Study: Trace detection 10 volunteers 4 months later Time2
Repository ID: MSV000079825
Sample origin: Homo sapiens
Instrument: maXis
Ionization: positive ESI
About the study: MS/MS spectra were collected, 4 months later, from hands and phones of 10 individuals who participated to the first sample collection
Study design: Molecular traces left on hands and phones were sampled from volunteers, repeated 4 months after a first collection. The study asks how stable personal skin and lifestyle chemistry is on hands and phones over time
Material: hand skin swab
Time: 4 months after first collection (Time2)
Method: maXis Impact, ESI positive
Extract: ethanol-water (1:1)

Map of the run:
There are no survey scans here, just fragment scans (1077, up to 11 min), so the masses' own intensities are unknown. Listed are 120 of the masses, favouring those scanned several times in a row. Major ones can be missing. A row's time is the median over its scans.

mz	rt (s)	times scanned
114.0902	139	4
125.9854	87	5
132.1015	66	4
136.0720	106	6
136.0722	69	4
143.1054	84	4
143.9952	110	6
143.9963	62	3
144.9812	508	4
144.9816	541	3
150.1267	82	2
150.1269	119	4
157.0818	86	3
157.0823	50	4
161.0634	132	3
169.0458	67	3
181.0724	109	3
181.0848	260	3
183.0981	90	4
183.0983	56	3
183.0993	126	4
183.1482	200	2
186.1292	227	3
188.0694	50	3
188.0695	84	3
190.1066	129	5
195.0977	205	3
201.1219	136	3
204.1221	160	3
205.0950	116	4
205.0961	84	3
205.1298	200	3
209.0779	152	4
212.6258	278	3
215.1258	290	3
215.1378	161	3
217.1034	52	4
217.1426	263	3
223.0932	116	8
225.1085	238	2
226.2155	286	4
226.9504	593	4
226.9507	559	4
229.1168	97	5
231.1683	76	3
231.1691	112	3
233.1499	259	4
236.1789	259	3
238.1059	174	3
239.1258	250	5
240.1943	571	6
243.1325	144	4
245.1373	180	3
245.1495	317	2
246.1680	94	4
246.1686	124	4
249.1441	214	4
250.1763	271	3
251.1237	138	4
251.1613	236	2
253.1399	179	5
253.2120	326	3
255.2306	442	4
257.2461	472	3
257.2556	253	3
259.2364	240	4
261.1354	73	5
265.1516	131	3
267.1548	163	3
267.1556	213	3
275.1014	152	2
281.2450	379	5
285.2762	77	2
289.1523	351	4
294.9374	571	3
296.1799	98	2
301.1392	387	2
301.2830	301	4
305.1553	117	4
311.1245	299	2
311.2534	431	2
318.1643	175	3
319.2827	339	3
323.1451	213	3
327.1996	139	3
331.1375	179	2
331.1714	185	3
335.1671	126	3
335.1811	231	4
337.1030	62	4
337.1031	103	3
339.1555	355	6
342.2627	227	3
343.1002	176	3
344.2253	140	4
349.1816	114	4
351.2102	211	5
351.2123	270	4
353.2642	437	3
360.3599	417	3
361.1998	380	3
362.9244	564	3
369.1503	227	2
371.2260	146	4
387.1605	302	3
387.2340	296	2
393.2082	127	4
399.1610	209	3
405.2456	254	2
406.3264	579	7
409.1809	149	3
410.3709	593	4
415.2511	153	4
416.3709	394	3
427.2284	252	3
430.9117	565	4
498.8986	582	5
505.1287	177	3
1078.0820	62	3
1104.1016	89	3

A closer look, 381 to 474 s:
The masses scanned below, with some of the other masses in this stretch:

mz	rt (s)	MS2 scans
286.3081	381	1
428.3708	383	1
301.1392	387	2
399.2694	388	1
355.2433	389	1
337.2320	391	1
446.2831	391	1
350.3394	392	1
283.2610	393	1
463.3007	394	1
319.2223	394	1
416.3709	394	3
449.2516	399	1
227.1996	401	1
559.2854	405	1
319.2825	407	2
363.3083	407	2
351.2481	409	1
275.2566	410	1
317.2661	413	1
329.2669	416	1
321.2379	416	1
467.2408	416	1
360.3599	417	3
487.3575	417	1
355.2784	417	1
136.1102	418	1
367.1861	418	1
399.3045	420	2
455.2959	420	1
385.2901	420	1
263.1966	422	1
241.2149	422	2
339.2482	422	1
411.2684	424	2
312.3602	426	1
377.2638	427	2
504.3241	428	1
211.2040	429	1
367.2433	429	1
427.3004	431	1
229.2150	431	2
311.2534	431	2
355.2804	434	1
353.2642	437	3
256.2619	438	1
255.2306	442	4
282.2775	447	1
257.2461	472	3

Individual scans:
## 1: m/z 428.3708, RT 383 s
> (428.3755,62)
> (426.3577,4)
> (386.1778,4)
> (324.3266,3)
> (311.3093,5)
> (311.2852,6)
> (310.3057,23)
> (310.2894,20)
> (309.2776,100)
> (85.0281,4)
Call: Composition C25H50NO4+; not identified further. (p = 0.98).
Annotated peaks:
- 428.3755 C25H50NO4+ precursor
- 309.2776 C20H37O2+ (C5H13NO2 lost)
Possible structures for C25H50NO4 [M]+ (probability):
- CCCCCCCCC=CCCCCCCCC(=O)OCC[N+](C)(CCO)CCO 20%
- other 80%

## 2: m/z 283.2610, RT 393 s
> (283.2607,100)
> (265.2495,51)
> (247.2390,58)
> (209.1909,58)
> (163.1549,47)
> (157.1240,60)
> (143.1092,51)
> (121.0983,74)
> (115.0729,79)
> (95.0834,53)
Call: Best ion formula, uncertain: C18H35O2+. Some main peaks are unassigned, so the spectrum may be mixed.

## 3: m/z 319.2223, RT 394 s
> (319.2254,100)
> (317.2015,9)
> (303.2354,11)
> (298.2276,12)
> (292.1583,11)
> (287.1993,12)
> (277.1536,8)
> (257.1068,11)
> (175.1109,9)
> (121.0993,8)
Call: Best ion formula, uncertain: C18H32NaO3+. Another ion of the same compound would help confirm this.

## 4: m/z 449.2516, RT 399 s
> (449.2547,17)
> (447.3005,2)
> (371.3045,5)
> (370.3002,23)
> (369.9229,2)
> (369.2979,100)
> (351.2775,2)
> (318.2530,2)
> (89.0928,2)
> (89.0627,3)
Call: Likely 2-[2-(2-tetradecoxyethoxy)ethoxy]ethyl hydrogen sulfate, CCCCCCCCCCCCCCOCCOCCOCCOS(=O)(=O)O or a close isomer (C20H42O7S, [M+Na]+). (p = 0.76).
Annotated peaks:
- 449.2547 C20H42NaO7S+ precursor
- 369.2979 C20H42NaO4+ (SO3 lost)

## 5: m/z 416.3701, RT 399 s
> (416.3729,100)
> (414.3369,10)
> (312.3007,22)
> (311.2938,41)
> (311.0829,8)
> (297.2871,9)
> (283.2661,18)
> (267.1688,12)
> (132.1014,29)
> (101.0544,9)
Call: Best ion formula, uncertain: C24H50NO4+. This scan alone may not settle the call.

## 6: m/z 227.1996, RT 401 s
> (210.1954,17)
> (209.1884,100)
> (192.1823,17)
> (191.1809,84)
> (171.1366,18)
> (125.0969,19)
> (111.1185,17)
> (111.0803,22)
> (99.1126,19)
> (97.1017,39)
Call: C14H27O2+; most likely C14H26O2 as [M+H]+. No structure assigned. (p = 0.87).
Annotated peaks:
- 209.1884 C14H25O+ (H2O lost)
- 191.1809 C14H23+ (2 H2O lost)
- 171.1366 C10H19O2+ (C4H8 lost)
- 125.0969 C8H13O+ (C6H14O lost)
- 111.1185 C8H15+ (C6H12O2 lost)
- 111.0803 C7H11O+ (C7H16O lost)
- 97.1017 C7H13+ (C7H14O2 lost)
Possible structures for C14H26O2 [M+H]+ (probability):
- delta-Tetradecalactone, CCCCCCCCCC1CCCC(=O)O1 36%
- gamma-Tetradecalactone, CCCCCCCCCCC1CCC(=O)O1 7%
- 8-heptyloxocan-2-one, CCCCCCCC1CCCCCC(=O)O1 4%
- other 53%

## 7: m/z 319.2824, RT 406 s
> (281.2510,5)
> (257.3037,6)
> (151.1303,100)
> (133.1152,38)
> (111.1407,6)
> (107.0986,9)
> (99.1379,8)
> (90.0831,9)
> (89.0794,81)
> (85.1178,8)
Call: Composition C18H39O4+; not identified further. This scan alone may not settle the call.

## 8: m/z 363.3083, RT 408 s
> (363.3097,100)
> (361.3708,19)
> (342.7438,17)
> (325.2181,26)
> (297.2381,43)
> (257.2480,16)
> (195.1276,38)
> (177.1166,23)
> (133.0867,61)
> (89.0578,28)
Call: Composition C20H43O5+; not identified further. This scan alone may not settle the call. Some main peaks are unassigned, so the spectrum may be mixed.

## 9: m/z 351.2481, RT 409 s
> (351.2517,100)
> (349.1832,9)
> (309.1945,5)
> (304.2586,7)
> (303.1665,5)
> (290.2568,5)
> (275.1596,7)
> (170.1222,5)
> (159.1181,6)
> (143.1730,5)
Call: Best ion formula, uncertain: C19H36NaO4+. Another ion of the same compound would help confirm this.

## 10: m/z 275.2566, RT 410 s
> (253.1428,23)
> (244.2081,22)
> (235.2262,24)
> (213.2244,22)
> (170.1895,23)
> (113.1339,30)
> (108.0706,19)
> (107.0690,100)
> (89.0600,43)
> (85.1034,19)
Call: Best ion formula, uncertain: C16H35O3+.

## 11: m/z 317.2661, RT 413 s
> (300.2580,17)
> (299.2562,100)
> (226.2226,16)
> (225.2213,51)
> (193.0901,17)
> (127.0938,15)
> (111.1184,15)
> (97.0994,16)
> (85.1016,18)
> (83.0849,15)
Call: Tentatively the lipid MG 15:0 (C18H36O4, [M+H]+). (p = 0.64).
Annotated peaks:
- 299.2562 C18H35O3+ (H2O lost)
- 225.2213 C15H29O+ (C3H8O3 lost)
- 111.1184 C8H15+
- 97.0994 C7H13+
- 85.1016 C6H13+
- 83.0849 C6H11+

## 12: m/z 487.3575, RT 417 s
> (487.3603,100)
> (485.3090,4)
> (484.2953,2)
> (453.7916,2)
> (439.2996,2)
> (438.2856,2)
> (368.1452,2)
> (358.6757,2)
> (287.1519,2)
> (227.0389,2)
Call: Best ion formula, uncertain: C25H52NaO7+. Another ion of the same compound would help confirm this.

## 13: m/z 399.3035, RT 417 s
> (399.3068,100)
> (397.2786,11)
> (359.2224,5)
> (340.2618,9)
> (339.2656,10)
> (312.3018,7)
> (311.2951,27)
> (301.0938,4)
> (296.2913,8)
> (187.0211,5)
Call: Best ion formula, uncertain: C21H44NaO5+. Another ion of the same compound would help confirm this.

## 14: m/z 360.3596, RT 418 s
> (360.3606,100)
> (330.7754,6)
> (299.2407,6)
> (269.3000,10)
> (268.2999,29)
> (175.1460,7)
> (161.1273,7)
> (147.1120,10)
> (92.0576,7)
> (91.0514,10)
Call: Best ion formula, uncertain: C25H46N+. This scan alone may not settle the call.

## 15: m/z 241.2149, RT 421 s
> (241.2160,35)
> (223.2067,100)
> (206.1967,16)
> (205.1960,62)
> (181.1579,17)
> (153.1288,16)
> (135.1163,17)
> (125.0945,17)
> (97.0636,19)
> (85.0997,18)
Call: C15H29O2+; most likely C15H28O2 as [M+H]+. No structure assigned. (p = 0.84).
Annotated peaks:
- 241.2160 C15H29O2+ precursor
- 223.2067 C15H27O+ (H2O lost)
- 205.1960 C15H25+ (2 H2O lost)
- 181.1579 C12H21O+ (C3H8O lost)
- 153.1288 C10H17O+ (C5H12O lost)
- 125.0945 C8H13O+ (C7H16O lost)
- 97.0636 C6H9O+ (C9H20O lost)
- 85.0997 C6H13+ (C9H16O2 lost)

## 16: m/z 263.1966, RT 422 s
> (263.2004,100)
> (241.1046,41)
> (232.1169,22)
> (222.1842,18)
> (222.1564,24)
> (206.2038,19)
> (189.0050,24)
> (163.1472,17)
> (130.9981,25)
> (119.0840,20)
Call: Elutes with scan 15, and together they fit one molecule, C15H28O2, as [M+H]+ there and [M+Na]+ here. The ion is then C15H28NaO2+.

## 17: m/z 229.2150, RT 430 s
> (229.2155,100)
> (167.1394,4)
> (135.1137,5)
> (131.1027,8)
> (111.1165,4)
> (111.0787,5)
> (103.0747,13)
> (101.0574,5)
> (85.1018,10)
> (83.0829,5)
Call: Composition C14H29O2+; not identified further.

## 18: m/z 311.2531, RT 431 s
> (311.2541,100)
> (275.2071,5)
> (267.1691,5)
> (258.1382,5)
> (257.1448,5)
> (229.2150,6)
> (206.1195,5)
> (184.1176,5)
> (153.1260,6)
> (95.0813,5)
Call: Composition C17H36NaO3+; not identified further. Another ion of the same compound would help confirm this.

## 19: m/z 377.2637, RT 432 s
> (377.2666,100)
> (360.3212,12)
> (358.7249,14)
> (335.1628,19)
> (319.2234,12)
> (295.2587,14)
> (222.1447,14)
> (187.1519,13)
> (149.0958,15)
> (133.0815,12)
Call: Best ion formula, uncertain: C21H38NaO4+. Another ion of the same compound would help confirm this.

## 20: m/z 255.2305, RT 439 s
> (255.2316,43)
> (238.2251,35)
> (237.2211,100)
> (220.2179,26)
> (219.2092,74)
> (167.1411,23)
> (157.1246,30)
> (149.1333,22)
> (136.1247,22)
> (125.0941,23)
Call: Composition C16H31O2+; not identified further. (p = 0.95).
Annotated peaks:
- 255.2316 C16H31O2+ precursor
- 237.2211 C16H29O+ (H2O lost)
- 219.2092 C16H27+ (2 H2O lost)
- 167.1411 C11H19O+ (C5H12O lost)
- 125.0941 C8H13O+ (C8H18O lost)
Possible structures for C16H30O2 [M+H]+ (probability):
- 5-hexadecanolide, CCCCCCCCCCCC1CCCC(=O)O1 4%
- 5-Dodecyldihydro-2(3H)-furanone, CCCCCCCCCCCCC1CCC(=O)O1 3%
- other 93%

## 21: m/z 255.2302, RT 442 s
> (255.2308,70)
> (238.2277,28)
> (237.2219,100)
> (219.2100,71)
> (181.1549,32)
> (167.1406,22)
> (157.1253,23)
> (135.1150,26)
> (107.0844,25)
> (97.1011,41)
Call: Composition C16H31O2+; not identified further. (p = 1.00).
Annotated peaks:
- 255.2308 C16H31O2+ precursor
- 237.2219 C16H29O+ (H2O lost)
- 219.2100 C16H27+ (2 H2O lost)
- 135.1150 C10H15+
- 107.0844 C8H11+
- 97.1011 C7H13+ (C9H18O2 lost)

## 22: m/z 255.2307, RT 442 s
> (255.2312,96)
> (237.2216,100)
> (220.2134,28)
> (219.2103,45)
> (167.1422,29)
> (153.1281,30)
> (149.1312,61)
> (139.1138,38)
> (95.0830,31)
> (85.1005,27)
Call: Composition C16H31O2+; not identified further. (p = 0.99).
Annotated peaks:
- 255.2312 C16H31O2+ precursor
- 237.2216 C16H29O+ (H2O lost)
- 219.2103 C16H27+ (2 H2O lost)
- 167.1422 C11H19O+ (C5H12O lost)
- 153.1281 C10H17O+ (C6H14O lost)
- 85.1005 C6H13+ (C10H18O2 lost)

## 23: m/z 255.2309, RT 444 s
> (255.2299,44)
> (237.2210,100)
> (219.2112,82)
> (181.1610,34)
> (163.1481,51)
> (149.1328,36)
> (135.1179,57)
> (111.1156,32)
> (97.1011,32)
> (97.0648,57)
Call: Composition C16H31O2+; not identified further. (p = 1.00).
Annotated peaks:
- 255.2299 C16H31O2+ precursor
- 237.2210 C16H29O+ (H2O lost)
- 219.2112 C16H27+ (2 H2O lost)
- 135.1179 C10H15+
- 111.1156 C8H15+ (C8H16O2 lost)
- 97.1011 C7H13+ (C9H18O2 lost)
- 97.0648 C6H9O+ (C10H22O lost)

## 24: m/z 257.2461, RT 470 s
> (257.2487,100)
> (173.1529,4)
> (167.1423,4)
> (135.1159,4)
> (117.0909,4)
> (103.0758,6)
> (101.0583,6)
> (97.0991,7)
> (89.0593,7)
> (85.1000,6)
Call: Composition C16H33O2+; not identified further. (p = 0.95).
Annotated peaks:
- 257.2487 C16H33O2+ precursor
- 173.1529 C10H21O2+ (C6H12 lost)
- 135.1159 C10H15+
- 117.0909 C6H13O2+ (C10H20 lost)
- 103.0758 C5H11O2+ (C11H22 lost)
- 101.0583 C5H9O2+ (C11H24 lost)
- 85.1000 C6H13+ (C10H20O2 lost)
Possible structures for C16H32O2 [M+H]+ (probability):
- Methyl pentadecanoate, CCCCCCCCCCCCCCC(=O)OC 24%
- Palmitic acid, CCCCCCCCCCCCCCCC(=O)O 3%
- other 73%

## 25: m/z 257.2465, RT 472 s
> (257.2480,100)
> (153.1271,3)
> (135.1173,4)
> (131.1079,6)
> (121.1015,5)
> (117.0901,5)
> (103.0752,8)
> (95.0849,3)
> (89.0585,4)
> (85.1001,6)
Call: Composition C16H33O2+; not identified further. (p = 0.99). Class: Fatty Acyls.
Annotated peaks:
- 257.2480 C16H33O2+ precursor
- 135.1173 C10H15+
- 131.1079 C7H15O2+ (C9H18 lost)
- 121.1015 C9H13+
- 117.0901 C6H13O2+ (C10H20 lost)
- 103.0752 C5H11O2+ (C11H22 lost)
- 95.0849 C7H11+
- 85.1001 C6H13+ (C10H20O2 lost)
Possible structures for C16H32O2 [M+H]+ (probability):
- Methyl pentadecanoate, CCCCCCCCCCCCCCC(=O)OC 47%
- other 53%

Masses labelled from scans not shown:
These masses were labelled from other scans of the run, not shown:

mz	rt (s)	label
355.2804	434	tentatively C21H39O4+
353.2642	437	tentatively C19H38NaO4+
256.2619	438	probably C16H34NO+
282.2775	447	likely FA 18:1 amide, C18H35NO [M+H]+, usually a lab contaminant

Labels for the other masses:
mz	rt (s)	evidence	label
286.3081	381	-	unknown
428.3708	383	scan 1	C25H50NO4+
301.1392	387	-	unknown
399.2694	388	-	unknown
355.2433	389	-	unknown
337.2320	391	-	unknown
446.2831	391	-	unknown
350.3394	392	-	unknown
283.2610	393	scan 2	tentatively C18H35O2+ (the spectrum may be mixed)
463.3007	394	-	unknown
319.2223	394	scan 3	tentatively C18H32NaO3+
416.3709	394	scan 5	tentatively C24H50NO4+
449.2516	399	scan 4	likely 2-[2-(2-tetradecoxyethoxy)ethoxy]ethyl hydrogen sulfate or an isomer, C20H42O7S [M+Na]+, usually a lab contaminant
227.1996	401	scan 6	probably C14H26O2 [M+H]+
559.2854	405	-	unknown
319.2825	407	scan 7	probably C18H39O4+
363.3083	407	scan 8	probably C20H43O5+ (the spectrum may be mixed)
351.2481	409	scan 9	tentatively C19H36NaO4+
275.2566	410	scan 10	tentatively C16H35O3+
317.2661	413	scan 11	tentatively MG 15:0, C18H36O4 [M+H]+
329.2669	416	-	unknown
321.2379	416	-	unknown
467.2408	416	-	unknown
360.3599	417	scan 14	tentatively C25H46N+
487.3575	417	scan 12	tentatively C25H52NaO7+
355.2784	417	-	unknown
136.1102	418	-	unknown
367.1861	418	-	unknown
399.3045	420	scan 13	tentatively C21H44NaO5+
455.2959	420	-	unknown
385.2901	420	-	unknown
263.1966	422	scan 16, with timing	probably [M+Na]+ of the molecule that gives 241.2149 (C15H28O2)
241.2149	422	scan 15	probably C15H28O2 [M+H]+
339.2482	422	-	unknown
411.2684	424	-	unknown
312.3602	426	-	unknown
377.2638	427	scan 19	tentatively C21H38NaO4+
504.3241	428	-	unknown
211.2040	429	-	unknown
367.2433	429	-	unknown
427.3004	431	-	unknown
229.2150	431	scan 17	probably C14H29O2+
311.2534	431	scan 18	probably C17H36NaO3+
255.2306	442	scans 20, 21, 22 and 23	C16H31O2+
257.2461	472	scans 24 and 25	C16H33O2+

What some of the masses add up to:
- At 422 s, 2 masses probably come from one molecule, C15H28O2: 241.2149 [M+H]+ and 263.1966 [M+Na]+.